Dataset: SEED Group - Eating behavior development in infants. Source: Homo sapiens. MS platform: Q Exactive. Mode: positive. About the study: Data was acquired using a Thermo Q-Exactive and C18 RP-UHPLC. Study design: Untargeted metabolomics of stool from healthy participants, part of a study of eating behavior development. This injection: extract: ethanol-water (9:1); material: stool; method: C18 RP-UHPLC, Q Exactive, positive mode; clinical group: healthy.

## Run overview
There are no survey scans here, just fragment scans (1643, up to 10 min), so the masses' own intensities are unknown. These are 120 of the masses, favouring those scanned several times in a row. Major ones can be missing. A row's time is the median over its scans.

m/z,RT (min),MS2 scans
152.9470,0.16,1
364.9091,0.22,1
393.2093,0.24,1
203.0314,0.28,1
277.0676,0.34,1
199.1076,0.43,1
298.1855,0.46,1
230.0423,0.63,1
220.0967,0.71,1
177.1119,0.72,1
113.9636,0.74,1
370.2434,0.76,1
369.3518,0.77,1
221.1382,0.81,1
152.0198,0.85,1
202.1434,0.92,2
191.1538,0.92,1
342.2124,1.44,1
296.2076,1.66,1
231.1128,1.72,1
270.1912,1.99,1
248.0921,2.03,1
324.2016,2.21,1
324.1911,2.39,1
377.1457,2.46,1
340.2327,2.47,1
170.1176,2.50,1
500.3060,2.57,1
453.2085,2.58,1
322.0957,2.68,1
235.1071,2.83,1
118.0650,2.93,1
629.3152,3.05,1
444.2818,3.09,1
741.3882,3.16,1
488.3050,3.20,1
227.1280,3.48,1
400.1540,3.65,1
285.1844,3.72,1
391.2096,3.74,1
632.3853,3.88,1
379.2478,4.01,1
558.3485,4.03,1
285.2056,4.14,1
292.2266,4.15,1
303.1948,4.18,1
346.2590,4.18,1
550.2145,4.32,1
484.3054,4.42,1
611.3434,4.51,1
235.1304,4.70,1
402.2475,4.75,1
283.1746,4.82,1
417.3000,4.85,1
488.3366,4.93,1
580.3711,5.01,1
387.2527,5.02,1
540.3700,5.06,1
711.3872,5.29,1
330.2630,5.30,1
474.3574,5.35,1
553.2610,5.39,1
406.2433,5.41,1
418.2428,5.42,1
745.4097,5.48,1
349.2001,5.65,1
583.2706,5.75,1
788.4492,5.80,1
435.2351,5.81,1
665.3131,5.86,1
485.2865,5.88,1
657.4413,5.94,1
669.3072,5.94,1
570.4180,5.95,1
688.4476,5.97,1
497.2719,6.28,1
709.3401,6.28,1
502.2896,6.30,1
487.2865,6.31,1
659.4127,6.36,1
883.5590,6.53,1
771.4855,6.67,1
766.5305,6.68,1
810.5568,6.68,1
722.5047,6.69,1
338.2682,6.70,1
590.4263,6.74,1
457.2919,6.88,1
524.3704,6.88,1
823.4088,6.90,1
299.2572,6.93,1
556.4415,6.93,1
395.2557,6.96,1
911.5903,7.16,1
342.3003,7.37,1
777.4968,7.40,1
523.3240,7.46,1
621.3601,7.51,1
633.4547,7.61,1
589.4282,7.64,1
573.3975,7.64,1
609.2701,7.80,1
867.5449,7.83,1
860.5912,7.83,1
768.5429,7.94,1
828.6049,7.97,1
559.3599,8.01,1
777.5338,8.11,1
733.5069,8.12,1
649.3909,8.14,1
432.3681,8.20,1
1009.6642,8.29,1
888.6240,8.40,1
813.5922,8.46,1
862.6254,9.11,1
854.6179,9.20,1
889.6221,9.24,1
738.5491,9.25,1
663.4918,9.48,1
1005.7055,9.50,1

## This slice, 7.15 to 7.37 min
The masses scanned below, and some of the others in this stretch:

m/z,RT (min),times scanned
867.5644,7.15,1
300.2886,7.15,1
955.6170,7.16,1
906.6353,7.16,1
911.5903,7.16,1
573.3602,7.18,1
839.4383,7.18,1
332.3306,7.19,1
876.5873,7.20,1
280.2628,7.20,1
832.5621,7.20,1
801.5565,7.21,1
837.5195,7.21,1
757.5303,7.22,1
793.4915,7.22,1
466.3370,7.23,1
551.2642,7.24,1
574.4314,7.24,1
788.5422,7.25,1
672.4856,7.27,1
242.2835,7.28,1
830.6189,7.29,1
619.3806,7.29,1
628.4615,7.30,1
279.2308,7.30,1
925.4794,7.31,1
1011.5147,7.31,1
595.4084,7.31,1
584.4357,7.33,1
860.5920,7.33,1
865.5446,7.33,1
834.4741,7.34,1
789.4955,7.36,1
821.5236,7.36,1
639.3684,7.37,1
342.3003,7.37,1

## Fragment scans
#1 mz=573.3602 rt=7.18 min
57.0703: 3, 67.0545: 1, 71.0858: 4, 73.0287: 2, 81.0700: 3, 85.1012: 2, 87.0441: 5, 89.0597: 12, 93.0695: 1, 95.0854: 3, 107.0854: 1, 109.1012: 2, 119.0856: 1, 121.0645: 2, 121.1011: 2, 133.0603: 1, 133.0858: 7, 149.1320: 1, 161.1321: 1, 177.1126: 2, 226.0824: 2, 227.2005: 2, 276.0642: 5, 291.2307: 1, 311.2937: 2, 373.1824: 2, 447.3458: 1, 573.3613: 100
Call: Likely formula C28H54O10 ([M+Na]+, ion C28H54NaO10+). This scan alone may not settle the call. (p = 0.78).
Annotated peaks: 573.3613 C28H54NaO10+ (precursor); 447.3458 C26H48NaO4+; 373.1824 C16H30NaO8+; 311.2937 C20H39O2+; 227.2005 C14H27O2+; 177.1126 C8H17O4+; 161.1321 C12H17+; 149.1320 C11H17+; 121.1011 C9H13+; 121.0645 C8H9O+; 119.0856 C9H11+; 109.1012 C8H13+; 107.0854 C8H11+; 95.0854 C7H11+; 93.0695 C7H9+; 89.0597 C4H9O2+; 87.0441 C4H7O2+; 85.1012 C6H13+; 81.0700 C6H9+; 73.0287 C3H5O2+; 71.0858 C5H11+; 67.0545 C5H7+; 57.0703 C4H9+

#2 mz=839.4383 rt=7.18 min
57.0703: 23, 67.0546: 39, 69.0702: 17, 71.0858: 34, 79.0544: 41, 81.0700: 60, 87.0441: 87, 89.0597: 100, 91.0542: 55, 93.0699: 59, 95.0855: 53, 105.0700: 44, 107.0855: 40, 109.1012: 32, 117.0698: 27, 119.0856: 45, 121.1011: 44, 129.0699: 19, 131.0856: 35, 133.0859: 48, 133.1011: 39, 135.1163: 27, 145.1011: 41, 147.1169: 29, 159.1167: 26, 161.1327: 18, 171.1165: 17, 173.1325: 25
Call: By mass alone: 173.1325 C13H17+, 171.1165 C13H15+, 161.1327 C12H17+, 159.1167 C12H15+, 147.1169 C11H15+, 145.1011 C11H13+, 135.1163 C10H15+, 131.0856 C10H11+, 129.0699 C10H9+, 121.1011 C9H13+, 119.0856 C9H11+, 117.0698 C9H9+, 109.1012 C8H13+, 107.0855 C8H11+, 105.0700 C8H9+, 95.0855 C7H11+, 93.0699 C7H9+, 91.0542 C7H7+, 89.0597 C4H9O2+, 87.0441 C4H7O2+, 81.0700 C6H9+, 79.0544 C6H7+, 71.0858 C5H11+, 69.0702 C5H9+, 67.0546 C5H7+, 57.0703 C4H9+. Often a marker: 91.0542 (benzyl or tropylium), 89.0597 (polyethylene glycol unit); isomers are possible.

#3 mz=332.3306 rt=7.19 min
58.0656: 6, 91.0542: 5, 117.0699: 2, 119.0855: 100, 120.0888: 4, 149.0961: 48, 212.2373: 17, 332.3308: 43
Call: Likely dodecyl-[(4-ethylphenyl)methyl]-dimethylazanium, CCCCCCCCCCCC[N+](C)(C)Cc1ccc(CC)cc1 or a close isomer (C23H42N, [M]+). (p = 0.70). Class: Benzene and substituted derivatives.
Annotated peaks: 332.3308 C23H42N+ (precursor); 212.2373 C14H30N+; 119.0855 C9H11+; 91.0542 C7H7+; 58.0656 C3H8N+

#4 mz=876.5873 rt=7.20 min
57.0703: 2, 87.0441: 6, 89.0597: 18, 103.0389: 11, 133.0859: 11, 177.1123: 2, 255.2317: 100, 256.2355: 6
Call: By mass alone: 103.0389 C4H7O3+, 89.0597 C4H9O2+, 87.0441 C4H7O2+. Often a marker: 89.0597 (polyethylene glycol unit); isomers are possible.

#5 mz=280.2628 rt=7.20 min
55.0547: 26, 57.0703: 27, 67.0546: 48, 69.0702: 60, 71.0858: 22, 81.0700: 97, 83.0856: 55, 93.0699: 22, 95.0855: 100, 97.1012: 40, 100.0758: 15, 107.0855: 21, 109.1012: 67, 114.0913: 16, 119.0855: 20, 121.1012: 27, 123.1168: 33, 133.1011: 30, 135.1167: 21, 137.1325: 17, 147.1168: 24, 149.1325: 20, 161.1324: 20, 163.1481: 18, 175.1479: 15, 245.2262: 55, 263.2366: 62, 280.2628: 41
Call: A weak lead: FA 18:2 amide, C18H33NO, [M+H]+. (p = 0.66).
Annotated peaks: 280.2628 C18H34NO+ (precursor); 263.2366 C18H31O+ (loss of NH3); 245.2262 C18H29+ (loss of H2O + NH3); 163.1481 C12H19+; 149.1325 C11H17+; 147.1168 C11H15+; 137.1325 C10H17+; 135.1167 C10H15+; 123.1168 C9H15+; 121.1012 C9H13+; 119.0855 C9H11+; 114.0913 C6H12NO+; 109.1012 C8H13+; 107.0855 C8H11+; 100.0758 C5H10NO+; 97.1012 C7H13+; 95.0855 C7H11+; 93.0699 C7H9+; 83.0856 C6H11+; 81.0700 C6H9+; 71.0858 C5H11+; 69.0702 C5H9+; 67.0546 C5H7+; 57.0703 C4H9+; 55.0547 C4H7+

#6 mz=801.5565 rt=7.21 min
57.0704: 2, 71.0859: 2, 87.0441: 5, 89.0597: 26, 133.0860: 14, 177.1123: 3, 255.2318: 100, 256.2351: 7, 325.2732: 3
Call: Likely CCCCCCCCCCCCCC(=O)OCCOCCOCCOCCOCCOCCOCCOCCOCCOCCOCCOCCOCCO or a close isomer (C40H80O15, [M+H]+). (p = 0.75).
Annotated peaks: 255.2318 C16H31O2+; 89.0597 C4H9O2+; 87.0441 C4H7O2+

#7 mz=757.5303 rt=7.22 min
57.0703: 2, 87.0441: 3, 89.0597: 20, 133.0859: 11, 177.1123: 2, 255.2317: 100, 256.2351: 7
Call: Likely CCCCCCCCCCCCCC(=O)OCCOCCOCCOCCOCCOCCOCCOCCOCCOCCOCCOCCO or a close isomer (C38H76O14, [M+H]+). (p = 0.73).
Annotated peaks: 255.2317 C16H31O2+; 89.0597 C4H9O2+

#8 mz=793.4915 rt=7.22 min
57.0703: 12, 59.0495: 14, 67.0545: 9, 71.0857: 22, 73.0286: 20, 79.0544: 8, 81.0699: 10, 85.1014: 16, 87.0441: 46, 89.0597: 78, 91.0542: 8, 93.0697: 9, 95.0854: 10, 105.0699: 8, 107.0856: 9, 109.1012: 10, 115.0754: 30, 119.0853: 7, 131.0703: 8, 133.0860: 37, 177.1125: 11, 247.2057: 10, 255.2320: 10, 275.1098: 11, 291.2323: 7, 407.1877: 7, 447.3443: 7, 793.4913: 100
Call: Likely formula C38H74O15 ([M+Na]+, ion C38H74NaO15+). This ion alone may not settle the call. (p = 0.73).
Annotated peaks: 793.4913 C38H74NaO15+ (precursor); 447.3443 C26H48NaO4+; 407.1877 C16H32NaO10+; 291.2323 C19H31O2+; 275.1098 C10H20NaO7+; 255.2320 C16H31O2+; 247.2057 C17H27O+; 177.1125 C8H17O4+; 131.0703 C6H11O3+; 119.0853 C9H11+; 115.0754 C6H11O2+; 109.1012 C8H13+; 107.0856 C8H11+; 105.0699 C8H9+; 95.0854 C7H11+; 93.0697 C7H9+; 91.0542 C7H7+; 89.0597 C4H9O2+; 87.0441 C4H7O2+; 85.1014 C6H13+; 81.0699 C6H9+; 79.0544 C6H7+; 73.0286 C3H5O2+; 71.0857 C5H11+; 67.0545 C5H7+; 59.0495 C3H7O+; 57.0703 C4H9+

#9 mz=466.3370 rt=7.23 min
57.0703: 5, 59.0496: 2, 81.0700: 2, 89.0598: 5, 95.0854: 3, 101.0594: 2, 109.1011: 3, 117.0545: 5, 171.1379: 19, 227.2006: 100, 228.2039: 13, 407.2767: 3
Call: Tentative formulas, best first: C23H48NO8+, score 0.49; C27H48NO3S+, score 0.09. By mass alone: 117.0545 C5H9O3+, 57.0703 C4H9+.

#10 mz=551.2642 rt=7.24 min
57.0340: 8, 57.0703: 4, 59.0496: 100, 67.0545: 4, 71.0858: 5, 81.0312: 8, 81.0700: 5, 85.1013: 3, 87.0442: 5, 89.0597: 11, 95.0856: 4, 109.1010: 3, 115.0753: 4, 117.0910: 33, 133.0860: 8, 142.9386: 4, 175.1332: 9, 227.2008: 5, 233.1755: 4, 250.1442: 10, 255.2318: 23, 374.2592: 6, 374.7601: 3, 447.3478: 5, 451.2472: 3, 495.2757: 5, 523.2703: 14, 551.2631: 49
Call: Mass differences fit CO to 523.2703. By mass alone: 89.0597 C4H9O2+, 81.0700 C6H9+, 59.0496 C3H7O+, 57.0340 C3H5O+.

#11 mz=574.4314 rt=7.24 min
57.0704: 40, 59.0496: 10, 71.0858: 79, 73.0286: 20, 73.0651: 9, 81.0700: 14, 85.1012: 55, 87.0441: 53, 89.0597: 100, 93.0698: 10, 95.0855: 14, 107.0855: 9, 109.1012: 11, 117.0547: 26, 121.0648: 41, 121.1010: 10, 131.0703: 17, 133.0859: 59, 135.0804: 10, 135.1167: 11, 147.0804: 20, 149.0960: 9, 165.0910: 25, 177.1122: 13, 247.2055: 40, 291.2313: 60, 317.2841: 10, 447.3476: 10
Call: Likely formula C31H56O8 ([M+NH4]+, ion C31H60NO8+). (p = 0.76).
Candidates for C31H56O8 [M+NH4]+, with the chance of each: CCCCCCCCCc1ccc(OCCOCCOCCOCCOCCOCCOCCOCC)cc1: 0.11; CCCCCCCCCCCc1ccc(OCCOCCOCCOCCOCCOCCOCCO)cc1 (in silico): 0.05; none of these: 0.84
Annotated peaks: 447.3476 C28H47O4+; 291.2313 C19H31O2+; 247.2055 C17H27O+; 165.0910 C10H13O2+; 149.0960 C10H13O+; 147.0804 C10H11O+; 135.1167 C10H15+; 135.0804 C9H11O+; 131.0703 C6H11O3+; 121.1010 C9H13+; 121.0648 C8H9O+; 117.0547 C5H9O3+; 109.1012 C8H13+; 107.0855 C8H11+; 95.0855 C7H11+; 93.0698 C7H9+; 87.0441 C4H7O2+; 85.1012 C6H13+; 81.0700 C6H9+; 73.0651 C4H9O+; 73.0286 C3H5O2+; 71.0858 C5H11+; 59.0496 C3H7O+; 57.0704 C4H9+

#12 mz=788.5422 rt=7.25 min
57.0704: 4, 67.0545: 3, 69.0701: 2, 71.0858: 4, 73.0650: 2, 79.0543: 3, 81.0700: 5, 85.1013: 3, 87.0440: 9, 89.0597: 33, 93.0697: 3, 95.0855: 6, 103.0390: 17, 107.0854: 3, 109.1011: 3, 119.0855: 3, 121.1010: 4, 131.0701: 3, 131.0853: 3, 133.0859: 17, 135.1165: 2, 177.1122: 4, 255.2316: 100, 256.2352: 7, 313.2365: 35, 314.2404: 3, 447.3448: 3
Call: Elutes with scan 8, and together they fit one molecule, C38H74O15, as [M+Na]+ there and [M+NH4]+ here. From this scan alone: A weak lead: PA 39:4;O2, C42H75O10P, [M+NH4]+. (p = 0.58).
Annotated peaks: 313.2365 C18H33O4+; 255.2316 C16H31O2+; 103.0390 C4H7O3+; 95.0855 C7H11+; 87.0440 C4H7O2+; 81.0700 C6H9+

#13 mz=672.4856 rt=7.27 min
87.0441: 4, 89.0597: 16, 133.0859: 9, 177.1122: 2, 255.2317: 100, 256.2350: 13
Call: Best ion formula, uncertain: C33H70NO12+. (p = 0.51).
Annotated peaks: 255.2317 C16H31O2+; 89.0597 C4H9O2+

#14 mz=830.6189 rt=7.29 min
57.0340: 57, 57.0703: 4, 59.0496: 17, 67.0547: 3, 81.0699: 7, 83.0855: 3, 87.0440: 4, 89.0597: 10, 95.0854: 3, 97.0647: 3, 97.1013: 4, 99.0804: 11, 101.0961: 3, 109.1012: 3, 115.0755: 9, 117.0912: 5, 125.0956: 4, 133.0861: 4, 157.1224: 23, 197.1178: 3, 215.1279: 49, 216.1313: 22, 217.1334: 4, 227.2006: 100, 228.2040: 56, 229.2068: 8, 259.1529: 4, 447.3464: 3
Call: By mass alone: 115.0755 C6H11O2+, 89.0597 C4H9O2+, 81.0699 C6H9+, 59.0496 C3H7O+, 57.0340 C3H5O+.

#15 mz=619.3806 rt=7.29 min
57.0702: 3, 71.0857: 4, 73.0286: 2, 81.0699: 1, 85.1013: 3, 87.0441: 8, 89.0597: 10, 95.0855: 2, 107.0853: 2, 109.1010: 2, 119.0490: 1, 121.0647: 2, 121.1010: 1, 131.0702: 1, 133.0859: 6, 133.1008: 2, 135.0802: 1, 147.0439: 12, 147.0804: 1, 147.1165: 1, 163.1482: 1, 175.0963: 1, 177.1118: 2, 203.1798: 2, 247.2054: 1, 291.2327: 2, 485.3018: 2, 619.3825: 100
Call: Tentative formulas, best first: C33H56NaO9+, score 0.16; C35H55O9+, score 0.09. By mass alone: 163.1482 C12H19+, 147.1165 C11H15+, 121.1010 C9H13+, 109.1010 C8H13+, 107.0853 C8H11+, 95.0855 C7H11+, 89.0597 C4H9O2+, 87.0441 C4H7O2+, 85.1013 C6H13+, 81.0699 C6H9+, 73.0286 C3H5O2+, 71.0857 C5H11+, 57.0702 C4H9+. Often a marker: 89.0597 (polyethylene glycol unit); isomers are possible.

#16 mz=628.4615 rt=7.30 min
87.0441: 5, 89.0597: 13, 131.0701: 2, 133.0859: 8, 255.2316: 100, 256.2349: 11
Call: Likely formula C31H62O11 ([M+NH4]+, ion C31H66NO11+). (p = 0.98).
Candidates for C31H62O11 [M+NH4]+, with the chance of each: CCCCCCCCCCCCCC(=O)OCCOCCOCCOCC(O)COCCOCCOCCOCCO (in silico): 0.07; CCCCCCCCCCCCCC(=O)OCCOCCOCCOCCOCC(O)COCCOCCOCCO (in silico): 0.06; none of these: 0.87
Annotated peaks: 255.2316 C16H31O2+; 89.0597 C4H9O2+; 87.0441 C4H7O2+

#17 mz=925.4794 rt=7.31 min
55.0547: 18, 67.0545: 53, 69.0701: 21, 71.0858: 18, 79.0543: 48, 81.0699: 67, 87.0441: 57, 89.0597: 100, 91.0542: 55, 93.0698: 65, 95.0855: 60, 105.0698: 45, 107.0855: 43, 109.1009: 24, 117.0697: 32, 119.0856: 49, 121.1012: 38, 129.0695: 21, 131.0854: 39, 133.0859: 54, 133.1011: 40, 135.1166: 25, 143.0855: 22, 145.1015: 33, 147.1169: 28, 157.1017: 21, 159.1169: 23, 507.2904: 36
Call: By mass alone: 159.1169 C12H15+, 157.1017 C12H13+, 147.1169 C11H15+, 145.1015 C11H13+, 143.0855 C11H11+, 135.1166 C10H15+, 131.0854 C10H11+, 129.0695 C10H9+, 121.1012 C9H13+, 119.0856 C9H11+, 117.0697 C9H9+, 109.1009 C8H13+, 107.0855 C8H11+, 105.0698 C8H9+, 95.0855 C7H11+, 93.0698 C7H9+, 91.0542 C7H7+, 89.0597 C4H9O2+, 87.0441 C4H7O2+, 81.0699 C6H9+, 79.0543 C6H7+, 71.0858 C5H11+, 69.0701 C5H9+, 67.0545 C5H7+, 55.0547 C4H7+. Often a marker: 91.0542 (benzyl or tropylium), 89.0597 (polyethylene glycol unit); isomers are possible.

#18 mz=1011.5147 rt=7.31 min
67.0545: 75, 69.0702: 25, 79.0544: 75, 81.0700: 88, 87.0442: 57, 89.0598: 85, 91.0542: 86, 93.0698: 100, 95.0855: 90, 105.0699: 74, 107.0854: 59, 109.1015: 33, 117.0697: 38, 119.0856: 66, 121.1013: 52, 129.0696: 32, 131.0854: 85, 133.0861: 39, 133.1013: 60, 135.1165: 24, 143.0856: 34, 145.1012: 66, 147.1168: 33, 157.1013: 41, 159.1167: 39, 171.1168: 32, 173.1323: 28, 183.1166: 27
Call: Best ion formula, uncertain: C49H80NaO20+. This ion alone may not settle the call. (p = 0.75).
Annotated peaks: 183.1166 C14H15+; 173.1323 C13H17+; 171.1168 C13H15+; 159.1167 C12H15+; 157.1013 C12H13+; 147.1168 C11H15+; 145.1012 C11H13+; 143.0856 C11H11+; 135.1165 C10H15+; 131.0854 C10H11+; 129.0696 C10H9+; 121.1013 C9H13+; 119.0856 C9H11+; 117.0697 C9H9+; 109.1015 C8H13+; 107.0854 C8H11+; 105.0699 C8H9+; 95.0855 C7H11+; 93.0698 C7H9+; 91.0542 C7H7+; 89.0598 C4H9O2+; 87.0442 C4H7O2+; 81.0700 C6H9+; 79.0544 C6H7+; 69.0702 C5H9+; 67.0545 C5H7+

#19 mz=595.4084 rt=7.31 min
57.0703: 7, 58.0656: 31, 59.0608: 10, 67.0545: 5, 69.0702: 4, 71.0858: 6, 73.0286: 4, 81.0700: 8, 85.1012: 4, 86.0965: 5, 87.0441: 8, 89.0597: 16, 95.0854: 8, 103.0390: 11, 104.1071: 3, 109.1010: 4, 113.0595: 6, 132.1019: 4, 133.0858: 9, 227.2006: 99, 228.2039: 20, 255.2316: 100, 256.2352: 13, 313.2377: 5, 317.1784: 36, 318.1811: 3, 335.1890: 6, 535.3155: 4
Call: By mass alone: 103.0390 C4H7O3+, 95.0854 C7H11+, 89.0597 C4H9O2+, 87.0441 C4H7O2+, 86.0965 C5H12N+, 81.0700 C6H9+, 71.0858 C5H11+, 59.0608 C2H7N2+, 58.0656 C3H8N+, 57.0703 C4H9+. Often a marker: 89.0597 (polyethylene glycol unit); isomers are possible.

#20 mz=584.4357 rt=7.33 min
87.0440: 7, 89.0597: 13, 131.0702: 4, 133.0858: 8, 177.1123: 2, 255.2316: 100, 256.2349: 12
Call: Best ion formula, uncertain: C29H62NO10+. (p = 0.66).
Annotated peaks: 255.2316 C16H31O2+; 89.0597 C4H9O2+; 87.0440 C4H7O2+

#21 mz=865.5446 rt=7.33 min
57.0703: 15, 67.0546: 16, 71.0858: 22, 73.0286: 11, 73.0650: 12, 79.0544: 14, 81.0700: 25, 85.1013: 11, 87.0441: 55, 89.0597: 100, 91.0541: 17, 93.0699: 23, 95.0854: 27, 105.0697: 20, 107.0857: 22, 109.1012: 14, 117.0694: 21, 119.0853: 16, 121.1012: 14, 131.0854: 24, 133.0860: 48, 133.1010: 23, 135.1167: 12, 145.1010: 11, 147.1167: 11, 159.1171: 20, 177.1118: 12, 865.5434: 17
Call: Likely formula C42H82O16 ([M+Na]+, ion C42H82NaO16+). This ion alone may not settle the call. (p = 0.84).
Annotated peaks: 865.5434 C42H82NaO16+ (precursor); 177.1118 C8H17O4+; 159.1171 C12H15+; 147.1167 C11H15+; 145.1010 C11H13+; 135.1167 C10H15+; 131.0854 C10H11+; 121.1012 C9H13+; 119.0853 C9H11+; 117.0694 C9H9+; 109.1012 C8H13+; 107.0857 C8H11+; 105.0697 C8H9+; 95.0854 C7H11+; 93.0699 C7H9+; 91.0541 C7H7+; 89.0597 C4H9O2+; 87.0441 C4H7O2+; 85.1013 C6H13+; 81.0700 C6H9+; 79.0544 C6H7+; 73.0650 C4H9O+; 73.0286 C3H5O2+; 71.0858 C5H11+; 67.0546 C5H7+; 57.0703 C4H9+

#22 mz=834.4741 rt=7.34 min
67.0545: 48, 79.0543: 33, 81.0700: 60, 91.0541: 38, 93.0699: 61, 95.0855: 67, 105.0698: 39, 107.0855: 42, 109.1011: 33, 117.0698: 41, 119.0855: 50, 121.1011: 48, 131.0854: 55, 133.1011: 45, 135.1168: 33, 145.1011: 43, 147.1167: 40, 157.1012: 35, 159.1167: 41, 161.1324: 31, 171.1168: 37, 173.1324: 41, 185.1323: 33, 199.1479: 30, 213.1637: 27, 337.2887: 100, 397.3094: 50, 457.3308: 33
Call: By mass alone: 173.1324 C13H17+, 171.1168 C13H15+, 161.1324 C12H17+, 159.1167 C12H15+, 157.1012 C12H13+, 147.1167 C11H15+, 145.1011 C11H13+, 135.1168 C10H15+, 131.0854 C10H11+, 121.1011 C9H13+, 119.0855 C9H11+, 117.0698 C9H9+, 109.1011 C8H13+, 107.0855 C8H11+, 105.0698 C8H9+, 95.0855 C7H11+, 93.0699 C7H9+, 91.0541 C7H7+, 81.0700 C6H9+, 79.0543 C6H7+, 67.0545 C5H7+. Often a marker: 91.0541 (benzyl or tropylium); isomers are possible.

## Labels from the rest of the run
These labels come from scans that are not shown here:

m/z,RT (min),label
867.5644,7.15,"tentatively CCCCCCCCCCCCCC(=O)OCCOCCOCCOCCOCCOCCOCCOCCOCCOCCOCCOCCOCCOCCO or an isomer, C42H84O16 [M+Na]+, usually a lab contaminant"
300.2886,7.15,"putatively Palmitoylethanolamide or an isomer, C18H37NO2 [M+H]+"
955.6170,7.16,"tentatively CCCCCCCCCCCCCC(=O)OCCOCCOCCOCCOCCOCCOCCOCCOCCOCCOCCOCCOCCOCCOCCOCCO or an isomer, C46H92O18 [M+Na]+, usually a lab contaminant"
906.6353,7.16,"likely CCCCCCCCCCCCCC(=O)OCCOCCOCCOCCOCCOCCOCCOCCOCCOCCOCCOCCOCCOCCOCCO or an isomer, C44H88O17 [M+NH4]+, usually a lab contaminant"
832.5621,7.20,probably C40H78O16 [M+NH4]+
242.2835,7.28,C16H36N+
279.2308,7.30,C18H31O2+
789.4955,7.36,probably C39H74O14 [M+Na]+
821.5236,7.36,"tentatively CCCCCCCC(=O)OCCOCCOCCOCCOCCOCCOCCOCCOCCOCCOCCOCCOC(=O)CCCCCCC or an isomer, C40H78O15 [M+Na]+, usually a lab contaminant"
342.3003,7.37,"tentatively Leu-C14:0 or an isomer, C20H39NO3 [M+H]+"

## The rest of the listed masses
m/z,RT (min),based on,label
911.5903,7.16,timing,"probably [M+Na]+ of the molecule that gives 906.6353 (C44H88O17), usually a lab contaminant"
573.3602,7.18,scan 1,probably C28H54O10 [M+Na]+
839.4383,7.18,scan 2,unknown
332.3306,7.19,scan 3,"likely dodecyl-[(4-ethylphenyl)methyl]-dimethylazanium or an isomer, C23H42N [M]+, usually a lab contaminant"
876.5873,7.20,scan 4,unknown
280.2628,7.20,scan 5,"tentatively FA 18:2 amide, C18H33NO [M+H]+"
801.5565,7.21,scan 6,"likely CCCCCCCCCCCCCC(=O)OCCOCCOCCOCCOCCOCCOCCOCCOCCOCCOCCOCCOCCO or an isomer, C40H80O15 [M+H]+, usually a lab contaminant"
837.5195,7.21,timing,probably [M+Na]+ of the molecule that gives 832.5621 (C40H78O16)
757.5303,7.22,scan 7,"likely CCCCCCCCCCCCCC(=O)OCCOCCOCCOCCOCCOCCOCCOCCOCCOCCOCCOCCO or an isomer, C38H76O14 [M+H]+, usually a lab contaminant"
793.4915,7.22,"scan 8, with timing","probably C38H74O15 [M+Na]+, though it may just be [M+Na]+ of the molecule that gives 788.5422 (tentatively PA 39:4;O2)"
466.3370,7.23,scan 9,unknown
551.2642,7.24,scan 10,unknown
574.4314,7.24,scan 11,probably C31H56O8 [M+NH4]+
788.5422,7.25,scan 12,"tentatively PA 39:4;O2, C42H75O10P [M+NH4]+"
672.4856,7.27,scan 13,tentatively C33H70NO12+
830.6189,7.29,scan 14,unknown
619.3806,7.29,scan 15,unknown
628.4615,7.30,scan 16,probably C31H62O11 [M+NH4]+
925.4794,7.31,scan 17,unknown
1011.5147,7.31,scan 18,tentatively C49H80NaO20+
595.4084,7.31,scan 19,unknown
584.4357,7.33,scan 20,tentatively C29H62NO10+
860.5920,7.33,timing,probably [M+NH4]+ of the molecule that gives 865.5446 (C42H82O16)
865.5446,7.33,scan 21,probably C42H82O16 [M+Na]+
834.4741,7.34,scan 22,unknown
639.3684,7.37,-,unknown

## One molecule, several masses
- At 7.16 min, 2 masses probably come from one molecule, likely CCCCCCCCCCCCCC(=O)OCCOCCOCCOCCOCCOCCOCCOCCOCCOCCOCCOCCOCCOCCOCCO or an isomer (C44H88O17), usually a lab contaminant: 906.6353 [M+NH4]+ and 911.5903 [M+Na]+.
- At 7.20 min, 2 masses probably come from one molecule, C40H78O16: 832.5621 [M+NH4]+ and 837.5195 [M+Na]+.
- At 7.33 min, 2 masses probably come from one molecule, C42H82O16: 865.5446 [M+Na]+ and 860.5920 [M+NH4]+.